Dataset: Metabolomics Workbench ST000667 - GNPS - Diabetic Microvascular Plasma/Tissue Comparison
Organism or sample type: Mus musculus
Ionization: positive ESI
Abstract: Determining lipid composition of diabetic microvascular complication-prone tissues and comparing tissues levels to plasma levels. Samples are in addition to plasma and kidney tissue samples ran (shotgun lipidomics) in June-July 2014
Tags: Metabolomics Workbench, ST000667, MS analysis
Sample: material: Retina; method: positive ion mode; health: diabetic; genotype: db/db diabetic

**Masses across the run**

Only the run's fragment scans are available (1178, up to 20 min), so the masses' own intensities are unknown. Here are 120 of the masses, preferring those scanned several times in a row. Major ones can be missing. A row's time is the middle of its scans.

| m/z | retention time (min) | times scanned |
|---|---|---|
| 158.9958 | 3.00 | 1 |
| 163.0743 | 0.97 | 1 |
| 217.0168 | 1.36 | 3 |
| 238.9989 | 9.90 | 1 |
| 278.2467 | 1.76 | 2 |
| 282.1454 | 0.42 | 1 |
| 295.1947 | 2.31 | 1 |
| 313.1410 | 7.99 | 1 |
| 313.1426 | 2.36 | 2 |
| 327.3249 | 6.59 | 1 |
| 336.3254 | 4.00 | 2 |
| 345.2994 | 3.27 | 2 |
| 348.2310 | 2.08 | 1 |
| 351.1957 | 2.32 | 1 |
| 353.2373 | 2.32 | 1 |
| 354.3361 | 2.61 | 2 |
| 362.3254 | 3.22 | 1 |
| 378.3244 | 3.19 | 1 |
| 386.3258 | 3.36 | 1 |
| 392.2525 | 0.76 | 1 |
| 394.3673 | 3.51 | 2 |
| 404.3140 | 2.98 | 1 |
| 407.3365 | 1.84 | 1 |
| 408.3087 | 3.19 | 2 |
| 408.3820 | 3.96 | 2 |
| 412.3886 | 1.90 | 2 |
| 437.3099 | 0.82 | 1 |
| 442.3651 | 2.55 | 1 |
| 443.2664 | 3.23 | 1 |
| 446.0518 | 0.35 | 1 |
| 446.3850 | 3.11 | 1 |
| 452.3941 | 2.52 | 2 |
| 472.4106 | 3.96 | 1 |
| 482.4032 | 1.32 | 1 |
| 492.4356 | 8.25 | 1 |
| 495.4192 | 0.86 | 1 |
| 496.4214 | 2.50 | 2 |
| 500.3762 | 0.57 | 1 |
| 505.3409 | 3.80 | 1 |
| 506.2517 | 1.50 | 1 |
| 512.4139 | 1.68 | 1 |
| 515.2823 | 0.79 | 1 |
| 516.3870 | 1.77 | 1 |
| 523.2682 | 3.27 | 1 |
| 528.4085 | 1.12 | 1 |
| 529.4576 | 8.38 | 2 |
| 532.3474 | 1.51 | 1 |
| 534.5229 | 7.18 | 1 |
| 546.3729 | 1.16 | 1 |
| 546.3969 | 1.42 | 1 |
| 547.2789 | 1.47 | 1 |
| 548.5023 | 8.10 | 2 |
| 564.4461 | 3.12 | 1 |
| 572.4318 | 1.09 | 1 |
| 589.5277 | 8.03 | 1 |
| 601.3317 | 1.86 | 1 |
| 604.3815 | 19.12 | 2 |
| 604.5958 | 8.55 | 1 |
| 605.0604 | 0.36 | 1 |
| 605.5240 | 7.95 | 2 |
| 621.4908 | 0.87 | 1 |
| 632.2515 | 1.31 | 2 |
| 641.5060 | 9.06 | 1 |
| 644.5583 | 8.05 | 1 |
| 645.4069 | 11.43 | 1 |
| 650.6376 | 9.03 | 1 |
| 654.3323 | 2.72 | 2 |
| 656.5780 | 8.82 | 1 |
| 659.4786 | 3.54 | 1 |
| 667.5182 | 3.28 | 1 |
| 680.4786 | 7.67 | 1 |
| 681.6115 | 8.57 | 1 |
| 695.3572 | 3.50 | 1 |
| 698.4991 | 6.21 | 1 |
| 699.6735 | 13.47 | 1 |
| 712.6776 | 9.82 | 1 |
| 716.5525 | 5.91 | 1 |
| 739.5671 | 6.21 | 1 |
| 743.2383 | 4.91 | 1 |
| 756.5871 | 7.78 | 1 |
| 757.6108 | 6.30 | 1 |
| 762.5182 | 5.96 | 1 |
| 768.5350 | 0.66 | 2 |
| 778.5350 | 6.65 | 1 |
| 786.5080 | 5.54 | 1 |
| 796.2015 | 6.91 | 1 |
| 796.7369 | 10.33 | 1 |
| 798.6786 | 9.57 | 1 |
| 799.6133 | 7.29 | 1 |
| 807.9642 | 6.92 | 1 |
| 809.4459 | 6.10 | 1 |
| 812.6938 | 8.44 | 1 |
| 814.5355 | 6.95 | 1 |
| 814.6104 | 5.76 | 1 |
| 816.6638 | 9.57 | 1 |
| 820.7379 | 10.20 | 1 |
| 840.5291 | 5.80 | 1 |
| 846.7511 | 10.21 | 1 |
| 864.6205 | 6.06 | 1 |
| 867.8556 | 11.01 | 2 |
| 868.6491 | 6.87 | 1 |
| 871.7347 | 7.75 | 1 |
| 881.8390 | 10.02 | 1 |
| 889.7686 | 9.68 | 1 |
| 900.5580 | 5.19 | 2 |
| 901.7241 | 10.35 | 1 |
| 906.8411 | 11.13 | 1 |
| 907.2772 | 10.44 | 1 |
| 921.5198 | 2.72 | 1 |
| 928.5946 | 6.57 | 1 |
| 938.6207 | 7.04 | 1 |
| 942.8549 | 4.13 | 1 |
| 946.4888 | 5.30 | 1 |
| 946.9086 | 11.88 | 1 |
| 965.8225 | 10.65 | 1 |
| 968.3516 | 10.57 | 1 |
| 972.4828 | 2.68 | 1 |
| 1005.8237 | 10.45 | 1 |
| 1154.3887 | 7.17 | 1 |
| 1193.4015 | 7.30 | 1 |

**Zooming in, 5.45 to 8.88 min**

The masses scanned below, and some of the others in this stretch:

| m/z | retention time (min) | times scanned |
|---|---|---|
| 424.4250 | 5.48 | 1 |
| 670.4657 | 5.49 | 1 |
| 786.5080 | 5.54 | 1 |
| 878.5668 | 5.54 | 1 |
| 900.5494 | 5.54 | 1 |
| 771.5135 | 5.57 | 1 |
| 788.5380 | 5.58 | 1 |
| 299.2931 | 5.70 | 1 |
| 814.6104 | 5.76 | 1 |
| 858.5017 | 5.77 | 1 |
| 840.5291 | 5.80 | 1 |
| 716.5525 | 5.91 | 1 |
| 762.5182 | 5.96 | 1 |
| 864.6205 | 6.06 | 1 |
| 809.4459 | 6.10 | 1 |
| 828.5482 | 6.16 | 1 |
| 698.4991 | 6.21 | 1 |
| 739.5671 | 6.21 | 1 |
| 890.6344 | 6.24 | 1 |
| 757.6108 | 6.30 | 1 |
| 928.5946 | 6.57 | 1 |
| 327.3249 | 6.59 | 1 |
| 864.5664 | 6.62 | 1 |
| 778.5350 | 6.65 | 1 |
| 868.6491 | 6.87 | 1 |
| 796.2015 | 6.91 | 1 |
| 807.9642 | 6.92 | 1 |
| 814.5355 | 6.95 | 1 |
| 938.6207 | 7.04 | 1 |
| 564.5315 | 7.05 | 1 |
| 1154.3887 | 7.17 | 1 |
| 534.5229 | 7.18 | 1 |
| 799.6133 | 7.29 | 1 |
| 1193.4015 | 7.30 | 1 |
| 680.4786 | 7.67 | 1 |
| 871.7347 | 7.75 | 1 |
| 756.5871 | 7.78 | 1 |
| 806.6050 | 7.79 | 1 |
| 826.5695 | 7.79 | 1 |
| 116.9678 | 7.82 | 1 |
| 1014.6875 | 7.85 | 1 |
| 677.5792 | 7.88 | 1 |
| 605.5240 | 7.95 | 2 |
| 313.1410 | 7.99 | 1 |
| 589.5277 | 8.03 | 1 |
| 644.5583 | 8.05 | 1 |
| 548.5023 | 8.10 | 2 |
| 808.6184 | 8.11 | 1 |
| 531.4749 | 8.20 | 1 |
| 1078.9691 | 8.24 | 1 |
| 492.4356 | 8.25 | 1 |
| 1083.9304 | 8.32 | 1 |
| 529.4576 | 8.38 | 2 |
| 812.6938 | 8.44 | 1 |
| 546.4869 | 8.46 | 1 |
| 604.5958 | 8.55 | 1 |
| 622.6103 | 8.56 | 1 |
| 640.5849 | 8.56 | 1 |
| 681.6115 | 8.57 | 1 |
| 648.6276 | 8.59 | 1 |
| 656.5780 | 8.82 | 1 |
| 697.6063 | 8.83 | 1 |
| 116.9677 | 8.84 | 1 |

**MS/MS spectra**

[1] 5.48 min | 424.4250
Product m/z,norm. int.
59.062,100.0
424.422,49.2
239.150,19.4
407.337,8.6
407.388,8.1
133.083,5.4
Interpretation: The ion is C26H54N3O+. This ion alone may not settle the call. Much of the strong signal is not assigned to this ion.

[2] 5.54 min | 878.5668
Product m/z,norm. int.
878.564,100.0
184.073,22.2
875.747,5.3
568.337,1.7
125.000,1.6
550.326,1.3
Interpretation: [M+H]+ of PC 44:12, C52H80NO8P (rule-based lipid annotation).
Assigned peaks: 125.000 = C2H6O4P+; 184.073 = C5H15NO4P+; 568.337 = C30H51NO7P+; 878.564 = C52H81NO8P+ precursor

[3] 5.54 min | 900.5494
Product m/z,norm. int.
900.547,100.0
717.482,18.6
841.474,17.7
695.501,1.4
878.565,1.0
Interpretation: Elutes with scan 2, and together they fit one molecule, C52H80NO8P, as [M+H]+ there and [M+Na]+ here. Probably PC 44:12, C52H80NO8P, as [M+Na]+. This ion alone may not settle the call. Confidence 0.85.

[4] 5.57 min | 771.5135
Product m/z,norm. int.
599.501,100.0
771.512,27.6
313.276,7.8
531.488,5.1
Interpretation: Ion C42H76O10P+, likely [M+H]+ of C42H75O10P; structure open. Confidence 0.82.
Assigned peaks: 313.276 = C19H37O3+; 531.488 = C32H68O3P+; 599.501 = C39H67O4+; 771.512 = C42H76O10P+ precursor

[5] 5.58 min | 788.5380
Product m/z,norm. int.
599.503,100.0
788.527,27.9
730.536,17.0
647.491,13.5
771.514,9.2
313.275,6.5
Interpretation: Comes out with scan 4, and the two masses fit one molecule, C42H75O10P, as [M+H]+ there and [M+NH4]+ here. PG 36:4, C42H75O10P, [M+NH4]+; phosphatidylglycerol (or its isomer BMP) by its class-specific fragments.
Assigned peaks: 313.275 = C19H37O3+; 599.503 = C39H67O4+; 647.491 = C39H67O7+; 730.536 = C40H77NO8P+; 771.514 = C42H76O10P+

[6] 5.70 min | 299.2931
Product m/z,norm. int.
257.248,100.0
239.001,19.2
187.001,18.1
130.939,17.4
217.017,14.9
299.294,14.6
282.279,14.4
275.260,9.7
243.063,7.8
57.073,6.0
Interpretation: Tentatively Isopropyl palmitate, CCCCCCCCCCCCCCCC(=O)OC(C)C or a related isomer (C19H38O2, [M+H]+). Confidence 0.62. Likely class: Fatty Acyls.
Assigned peaks: 257.248 = C16H33O2+; 299.294 = C19H39O2+ precursor

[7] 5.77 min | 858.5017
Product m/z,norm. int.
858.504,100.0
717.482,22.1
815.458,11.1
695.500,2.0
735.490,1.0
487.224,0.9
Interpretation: Tentative composition C49H74NNaO8P+.

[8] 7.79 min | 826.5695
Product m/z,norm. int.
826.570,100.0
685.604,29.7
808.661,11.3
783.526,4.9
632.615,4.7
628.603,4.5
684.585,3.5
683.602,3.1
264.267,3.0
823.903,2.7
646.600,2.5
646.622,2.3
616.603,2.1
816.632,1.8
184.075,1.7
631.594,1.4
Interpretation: A weak lead: PE O-42:7, C47H82NO7P, [M+Na]+. This ion alone may not settle the call. Confidence 0.66.
Assigned peaks: 184.075 = C12H10NO+; 264.267 = C16H35NNa+; 683.602 = C45H79O4+; 826.570 = C47H82NNaO7P+ precursor

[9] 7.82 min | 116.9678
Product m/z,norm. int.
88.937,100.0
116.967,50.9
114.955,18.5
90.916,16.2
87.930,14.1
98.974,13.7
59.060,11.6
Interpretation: Reads as inorganic or metal-containing ion. Confidence 0.80.

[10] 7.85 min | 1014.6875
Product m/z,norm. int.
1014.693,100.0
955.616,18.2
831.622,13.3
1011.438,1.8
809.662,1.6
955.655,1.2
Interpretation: A weak lead: PC 52:11, C60H98NO8P, [M+Na]+. Confidence 0.53.
Assigned peaks: 955.616 = C57H89NaO8P+; 1014.693 = C60H98NNaO8P+ precursor

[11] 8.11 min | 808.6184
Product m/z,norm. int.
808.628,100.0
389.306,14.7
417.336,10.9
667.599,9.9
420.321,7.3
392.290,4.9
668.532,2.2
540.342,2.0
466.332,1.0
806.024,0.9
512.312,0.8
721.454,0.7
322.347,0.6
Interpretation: A weak lead: PE O-42:5, C47H86NO7P, [M+H]+. Confidence 0.57.
Assigned peaks: 322.347 = C22H44N+; 389.306 = C25H41O3+; 417.336 = C27H45O3+; 466.332 = C23H49NO6P+; 512.312 = C27H47NO6P+; 540.342 = C29H51NO6P+; 808.628 = C47H87NO7P+ precursor

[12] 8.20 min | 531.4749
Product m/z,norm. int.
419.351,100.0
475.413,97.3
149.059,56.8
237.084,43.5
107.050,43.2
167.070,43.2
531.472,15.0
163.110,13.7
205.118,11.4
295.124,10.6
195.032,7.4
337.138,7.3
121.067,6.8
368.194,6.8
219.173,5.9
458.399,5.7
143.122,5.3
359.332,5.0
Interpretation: [M+H]+ of C35H62O3; probably Irganox 1076, CCCCCCCCCCCCCCCCCCOC(=O)CCc1cc(C(C)(C)C)c(O)c(C(C)(C)C)c1 or a near isomer. Confidence 0.75. Likely class: Fatty Acyls.
Assigned peaks: 107.050 = C7H7O+; 149.059 = C9H9O2+; 167.070 = C9H11O3+; 359.332 = C25H43O+; 419.351 = C27H47O3+; 475.413 = C31H55O3+; 531.472 = C35H63O3+ precursor

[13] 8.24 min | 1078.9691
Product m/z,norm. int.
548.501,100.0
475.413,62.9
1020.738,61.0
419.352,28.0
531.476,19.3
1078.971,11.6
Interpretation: Appears at about the same time as scan 12, and the two masses fit one molecule, C35H62O3, as [M+H]+ there and [2M+NH4]+ here. That would make the ion C70H128NO6+.

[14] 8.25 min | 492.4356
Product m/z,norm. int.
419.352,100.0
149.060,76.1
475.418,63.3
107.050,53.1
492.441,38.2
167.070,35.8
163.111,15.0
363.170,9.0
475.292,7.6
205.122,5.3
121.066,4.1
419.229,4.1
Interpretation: Tentatively octadecyl 3-(3-tert-butyl-4-hydroxyphenyl)propanoate, CCCCCCCCCCCCCCCCCCOC(=O)CCc1ccc(O)c(C(C)(C)C)c1 or a related isomer (C31H54O3, [M+NH4]+). Confidence 0.68. Likely class: Fatty Acyls.
Assigned peaks: 107.050 = C7H7O+; 121.066 = C8H9O+; 149.060 = C9H9O2+; 163.111 = C11H15O+; 167.070 = C9H11O3+; 205.122 = C13H17O2+; 419.352 = C27H47O3+; 475.418 = C31H55O3+; 492.441 = C31H58NO3+ precursor

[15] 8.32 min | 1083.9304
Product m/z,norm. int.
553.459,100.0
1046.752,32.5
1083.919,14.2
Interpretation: Tentative composition C70H124NaO6+. This ion alone may not settle the call. Much of the strong signal is not assigned to this ion.

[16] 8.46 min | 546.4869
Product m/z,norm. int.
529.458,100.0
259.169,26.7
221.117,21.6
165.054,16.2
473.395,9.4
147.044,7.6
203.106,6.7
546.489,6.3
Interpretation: The ion is C35H64NO3+.

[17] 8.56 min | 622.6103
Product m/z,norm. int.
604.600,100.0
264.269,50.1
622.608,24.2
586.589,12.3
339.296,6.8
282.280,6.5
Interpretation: Cer 18:1;O2/22:0, C40H79NO3, [M+H]+; ceramide by its class-specific fragments.
Assigned peaks: 264.269 = C18H34N+; 282.280 = C18H36NO+; 586.589 = C40H76NO+; 604.600 = C40H78NO2+; 622.608 = C40H80NO3+ precursor

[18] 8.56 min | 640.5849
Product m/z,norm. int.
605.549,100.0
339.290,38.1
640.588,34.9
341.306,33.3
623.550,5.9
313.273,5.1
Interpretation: diacylglycerol; DG 18:0_18:1; C39H74O5; [M+NH4]+.
Assigned peaks: 313.273 = C19H37O3+; 339.290 = C21H39O3+; 341.306 = C21H41O3+; 605.549 = C39H73O4+; 640.588 = C39H78NO5+ precursor

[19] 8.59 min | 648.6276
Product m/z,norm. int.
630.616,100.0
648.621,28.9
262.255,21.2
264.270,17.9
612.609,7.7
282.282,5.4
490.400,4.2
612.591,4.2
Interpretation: Ion C42H82NO3+, likely [M+H]+ of C42H81NO3; structure open. Confidence 0.97. Likely class: Sphingolipids.
Assigned peaks: 262.255 = C18H32N+; 264.270 = C18H34N+; 612.609 = C42H78NO+; 630.616 = C42H80NO2+

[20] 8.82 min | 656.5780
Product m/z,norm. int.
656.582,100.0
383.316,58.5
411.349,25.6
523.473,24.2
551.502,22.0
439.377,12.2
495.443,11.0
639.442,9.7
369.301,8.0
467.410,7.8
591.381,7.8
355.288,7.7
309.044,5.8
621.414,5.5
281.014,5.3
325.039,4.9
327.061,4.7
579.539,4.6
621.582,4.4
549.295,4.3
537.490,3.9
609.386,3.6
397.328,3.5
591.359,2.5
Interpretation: triacylglycerol; TG 36:0; C39H74O6; [M+NH4]+. Sum composition; the individual chains are not resolved.
Assigned peaks: 355.288 = C24H37NO+•; 369.301 = C22H41O4+; 383.316 = C23H43O4+; 411.349 = C25H47O4+; 439.377 = C27H51O4+; 467.410 = C29H55O4+; 495.443 = C31H59O4+; 523.473 = C33H63O4+; 537.490 = C34H65O4+; 551.502 = C35H67O4+; 579.539 = C37H71O4+; 656.582 = C39H78NO6+ precursor

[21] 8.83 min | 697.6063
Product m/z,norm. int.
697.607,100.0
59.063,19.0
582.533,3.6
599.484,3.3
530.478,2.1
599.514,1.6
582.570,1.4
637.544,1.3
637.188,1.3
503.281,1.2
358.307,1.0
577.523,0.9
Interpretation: Tentative composition C41H81N2O6+. This ion alone may not settle the call.

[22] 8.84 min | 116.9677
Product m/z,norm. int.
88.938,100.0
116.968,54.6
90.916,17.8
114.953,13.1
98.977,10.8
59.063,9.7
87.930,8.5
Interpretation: Reads as inorganic or metal-containing ion. Confidence 0.80.

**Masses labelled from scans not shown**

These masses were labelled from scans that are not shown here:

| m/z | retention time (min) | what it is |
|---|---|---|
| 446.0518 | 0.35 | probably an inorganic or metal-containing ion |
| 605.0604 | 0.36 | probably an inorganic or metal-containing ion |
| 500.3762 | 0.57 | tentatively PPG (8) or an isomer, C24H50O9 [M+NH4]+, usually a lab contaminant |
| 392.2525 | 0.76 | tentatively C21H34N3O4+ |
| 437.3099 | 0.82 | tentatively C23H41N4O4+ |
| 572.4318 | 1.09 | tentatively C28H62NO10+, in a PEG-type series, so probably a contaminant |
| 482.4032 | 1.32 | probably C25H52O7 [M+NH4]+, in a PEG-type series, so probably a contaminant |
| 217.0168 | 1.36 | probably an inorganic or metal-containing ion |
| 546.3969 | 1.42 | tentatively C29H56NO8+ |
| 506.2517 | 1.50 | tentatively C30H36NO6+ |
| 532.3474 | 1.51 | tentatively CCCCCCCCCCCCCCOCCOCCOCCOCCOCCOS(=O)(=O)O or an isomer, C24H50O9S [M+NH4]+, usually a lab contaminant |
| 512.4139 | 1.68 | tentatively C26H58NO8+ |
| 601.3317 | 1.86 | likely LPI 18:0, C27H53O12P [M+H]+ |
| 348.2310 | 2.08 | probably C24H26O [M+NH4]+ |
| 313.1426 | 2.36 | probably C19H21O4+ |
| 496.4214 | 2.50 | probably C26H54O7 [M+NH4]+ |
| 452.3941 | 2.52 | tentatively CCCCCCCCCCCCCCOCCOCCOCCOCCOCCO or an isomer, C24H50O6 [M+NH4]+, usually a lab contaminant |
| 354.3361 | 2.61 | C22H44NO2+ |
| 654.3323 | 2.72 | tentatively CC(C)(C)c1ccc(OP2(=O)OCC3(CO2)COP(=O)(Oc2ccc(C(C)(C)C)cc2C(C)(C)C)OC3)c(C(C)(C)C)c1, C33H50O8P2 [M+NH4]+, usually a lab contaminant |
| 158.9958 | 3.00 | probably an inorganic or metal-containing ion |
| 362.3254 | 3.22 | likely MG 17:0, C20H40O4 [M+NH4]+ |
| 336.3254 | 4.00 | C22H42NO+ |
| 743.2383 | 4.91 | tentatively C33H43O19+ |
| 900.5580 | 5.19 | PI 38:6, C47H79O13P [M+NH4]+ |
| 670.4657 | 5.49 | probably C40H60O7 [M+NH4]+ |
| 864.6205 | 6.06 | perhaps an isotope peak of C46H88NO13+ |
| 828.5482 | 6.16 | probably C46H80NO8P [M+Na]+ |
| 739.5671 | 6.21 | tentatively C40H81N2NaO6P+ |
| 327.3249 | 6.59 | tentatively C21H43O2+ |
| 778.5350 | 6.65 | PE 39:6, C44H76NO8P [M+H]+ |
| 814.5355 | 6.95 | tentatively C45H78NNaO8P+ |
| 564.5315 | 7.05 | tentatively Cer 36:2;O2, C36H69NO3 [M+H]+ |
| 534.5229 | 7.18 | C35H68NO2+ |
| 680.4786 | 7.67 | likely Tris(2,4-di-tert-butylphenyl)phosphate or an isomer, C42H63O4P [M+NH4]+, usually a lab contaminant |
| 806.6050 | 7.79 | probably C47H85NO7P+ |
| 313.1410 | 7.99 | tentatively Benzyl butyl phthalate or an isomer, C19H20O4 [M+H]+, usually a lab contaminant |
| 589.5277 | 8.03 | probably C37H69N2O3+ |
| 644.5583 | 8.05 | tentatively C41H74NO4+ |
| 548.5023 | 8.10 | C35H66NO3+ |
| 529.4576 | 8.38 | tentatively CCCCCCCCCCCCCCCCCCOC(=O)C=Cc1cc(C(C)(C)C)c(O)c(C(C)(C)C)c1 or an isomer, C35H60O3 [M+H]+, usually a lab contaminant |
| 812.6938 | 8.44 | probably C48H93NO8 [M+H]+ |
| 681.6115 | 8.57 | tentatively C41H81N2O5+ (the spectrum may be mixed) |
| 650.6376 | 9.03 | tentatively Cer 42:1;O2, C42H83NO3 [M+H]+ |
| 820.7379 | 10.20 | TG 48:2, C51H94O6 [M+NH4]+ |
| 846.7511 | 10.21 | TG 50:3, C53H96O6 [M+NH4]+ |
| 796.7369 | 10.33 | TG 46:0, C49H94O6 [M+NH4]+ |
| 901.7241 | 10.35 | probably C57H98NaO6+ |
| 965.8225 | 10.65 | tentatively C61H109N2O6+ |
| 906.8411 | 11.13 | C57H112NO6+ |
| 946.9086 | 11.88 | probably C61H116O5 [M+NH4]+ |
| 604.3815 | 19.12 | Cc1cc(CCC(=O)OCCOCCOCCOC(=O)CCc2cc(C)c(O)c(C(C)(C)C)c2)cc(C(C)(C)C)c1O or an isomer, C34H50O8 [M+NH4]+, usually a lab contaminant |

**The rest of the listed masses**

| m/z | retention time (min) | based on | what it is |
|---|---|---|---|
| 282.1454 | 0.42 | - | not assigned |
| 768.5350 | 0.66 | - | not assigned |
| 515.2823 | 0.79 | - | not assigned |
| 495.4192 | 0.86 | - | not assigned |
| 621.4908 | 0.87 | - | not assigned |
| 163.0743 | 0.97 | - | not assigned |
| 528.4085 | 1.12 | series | likely a PEG-type polymer or detergent, one of a series with steps of C2H4O |
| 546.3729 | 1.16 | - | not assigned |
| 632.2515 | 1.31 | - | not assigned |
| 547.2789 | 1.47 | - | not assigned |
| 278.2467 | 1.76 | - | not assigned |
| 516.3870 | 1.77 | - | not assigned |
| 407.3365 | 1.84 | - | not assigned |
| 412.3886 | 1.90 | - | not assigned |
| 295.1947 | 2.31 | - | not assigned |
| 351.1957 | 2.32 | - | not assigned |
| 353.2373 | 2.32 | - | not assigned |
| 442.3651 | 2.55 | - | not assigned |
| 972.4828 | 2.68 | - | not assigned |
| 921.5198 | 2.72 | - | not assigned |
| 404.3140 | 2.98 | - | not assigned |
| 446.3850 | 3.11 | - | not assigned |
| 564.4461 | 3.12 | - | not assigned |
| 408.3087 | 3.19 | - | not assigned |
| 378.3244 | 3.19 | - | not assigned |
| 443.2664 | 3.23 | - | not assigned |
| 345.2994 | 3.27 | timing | probably [M+H]+ of the molecule that gives 362.3254 (likely MG 17:0) |
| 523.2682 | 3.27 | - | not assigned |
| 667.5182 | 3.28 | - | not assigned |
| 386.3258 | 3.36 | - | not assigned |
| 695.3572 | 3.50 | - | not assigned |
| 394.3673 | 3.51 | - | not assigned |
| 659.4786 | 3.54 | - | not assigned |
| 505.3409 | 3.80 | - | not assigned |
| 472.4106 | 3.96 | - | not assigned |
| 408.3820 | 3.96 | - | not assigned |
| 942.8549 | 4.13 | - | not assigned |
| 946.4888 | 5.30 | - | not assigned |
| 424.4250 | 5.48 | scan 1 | probably C26H54N3O+ (the spectrum may be mixed) |
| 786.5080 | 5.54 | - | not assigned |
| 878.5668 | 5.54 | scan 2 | PC 44:12, C52H80NO8P [M+H]+ |
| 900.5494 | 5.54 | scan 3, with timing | probably [M+Na]+ of the molecule that gives 878.5668 (PC 44:12) |
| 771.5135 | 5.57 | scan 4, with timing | probably [M+H]+ of the molecule that gives 788.5380 (PG 36:4 or its isomer BMP) |
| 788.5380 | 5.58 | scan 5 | PG 36:4 or its isomer BMP, C42H75O10P [M+NH4]+ |
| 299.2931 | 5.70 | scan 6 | tentatively Isopropyl palmitate or an isomer, C19H38O2 [M+H]+, usually a lab contaminant |
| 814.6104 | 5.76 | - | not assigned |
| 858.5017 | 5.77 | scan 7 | tentatively C49H74NNaO8P+ |
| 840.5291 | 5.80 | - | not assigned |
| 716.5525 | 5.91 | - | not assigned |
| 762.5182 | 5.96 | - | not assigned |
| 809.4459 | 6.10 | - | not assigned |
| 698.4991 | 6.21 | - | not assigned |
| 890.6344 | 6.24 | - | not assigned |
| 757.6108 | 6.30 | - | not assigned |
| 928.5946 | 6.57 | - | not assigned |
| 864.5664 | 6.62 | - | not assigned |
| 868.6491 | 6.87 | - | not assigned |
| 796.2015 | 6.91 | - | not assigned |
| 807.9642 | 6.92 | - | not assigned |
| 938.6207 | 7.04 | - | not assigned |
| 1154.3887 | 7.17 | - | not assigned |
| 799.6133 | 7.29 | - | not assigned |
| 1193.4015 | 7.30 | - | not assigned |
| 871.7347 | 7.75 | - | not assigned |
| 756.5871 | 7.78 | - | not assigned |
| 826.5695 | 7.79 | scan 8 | tentatively PE O-42:7, C47H82NO7P [M+Na]+ |
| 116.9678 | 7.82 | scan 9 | probably an inorganic or metal-containing ion |
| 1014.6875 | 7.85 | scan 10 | tentatively PC 52:11, C60H98NO8P [M+Na]+ |
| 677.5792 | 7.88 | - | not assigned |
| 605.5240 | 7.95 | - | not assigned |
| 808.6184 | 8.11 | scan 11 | tentatively PE O-42:5, C47H86NO7P [M+H]+ |
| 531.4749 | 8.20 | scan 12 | likely Irganox 1076 or an isomer, C35H62O3 [M+H]+, usually a lab contaminant |
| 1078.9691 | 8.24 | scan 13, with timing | probably [2M+NH4]+ of the molecule that gives 531.4749 (likely Irganox 1076 or an isomer), usually a lab contaminant |
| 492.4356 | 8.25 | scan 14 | tentatively octadecyl 3-(3-tert-butyl-4-hydroxyphenyl)propanoate or an isomer, C31H54O3 [M+NH4]+, usually a lab contaminant |
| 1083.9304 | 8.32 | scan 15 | tentatively C70H124NaO6+ (the spectrum may be mixed) |
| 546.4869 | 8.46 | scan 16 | probably C35H64NO3+ |
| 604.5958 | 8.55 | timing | probably [M+H-H2O]+ of the molecule that gives 622.6103 (Cer 18:1;O2/22:0) |
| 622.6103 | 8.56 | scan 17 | Cer 18:1;O2/22:0, C40H79NO3 [M+H]+ |
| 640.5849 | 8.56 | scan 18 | DG 18:0_18:1, C39H74O5 [M+NH4]+ |
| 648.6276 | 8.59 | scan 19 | probably C42H81NO3 [M+H]+ |
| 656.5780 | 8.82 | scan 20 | TG 36:0, C39H74O6 [M+NH4]+ |
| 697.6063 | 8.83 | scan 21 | tentatively C41H81N2O6+ |
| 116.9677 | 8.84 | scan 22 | probably an inorganic or metal-containing ion |
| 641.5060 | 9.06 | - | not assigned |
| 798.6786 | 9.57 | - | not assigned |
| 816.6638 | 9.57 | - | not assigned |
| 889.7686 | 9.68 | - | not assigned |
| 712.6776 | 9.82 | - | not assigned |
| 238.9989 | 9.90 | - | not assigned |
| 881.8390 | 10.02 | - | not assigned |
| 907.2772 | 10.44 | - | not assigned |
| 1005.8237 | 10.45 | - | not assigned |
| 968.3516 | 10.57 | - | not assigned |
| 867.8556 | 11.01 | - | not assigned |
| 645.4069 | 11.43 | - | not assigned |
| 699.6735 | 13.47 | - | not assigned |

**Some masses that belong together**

- At 3.22 min, 2 masses probably come from one molecule, likely MG 17:0 (C20H40O4): 362.3254 [M+NH4]+ and 345.2994 [M+H]+.
- At 5.54 min, 2 masses probably come from one molecule, PC 44:12 (C52H80NO8P): 878.5668 [M+H]+ and 900.5494 [M+Na]+.
- At 5.58 min, 2 masses probably come from one molecule, PG 36:4 or its isomer BMP (C42H75O10P): 788.5380 [M+NH4]+ and 771.5135 [M+H]+.
- At 8.20 min, 2 masses probably come from one molecule, likely Irganox 1076 or an isomer (C35H62O3), usually a lab contaminant: 531.4749 [M+H]+ and 1078.9691 [2M+NH4]+.
- At 8.56 min, 2 masses probably come from one molecule, Cer 18:1;O2/22:0 (C40H79NO3): 622.6103 [M+H]+ and 604.5958 [M+H-H2O]+.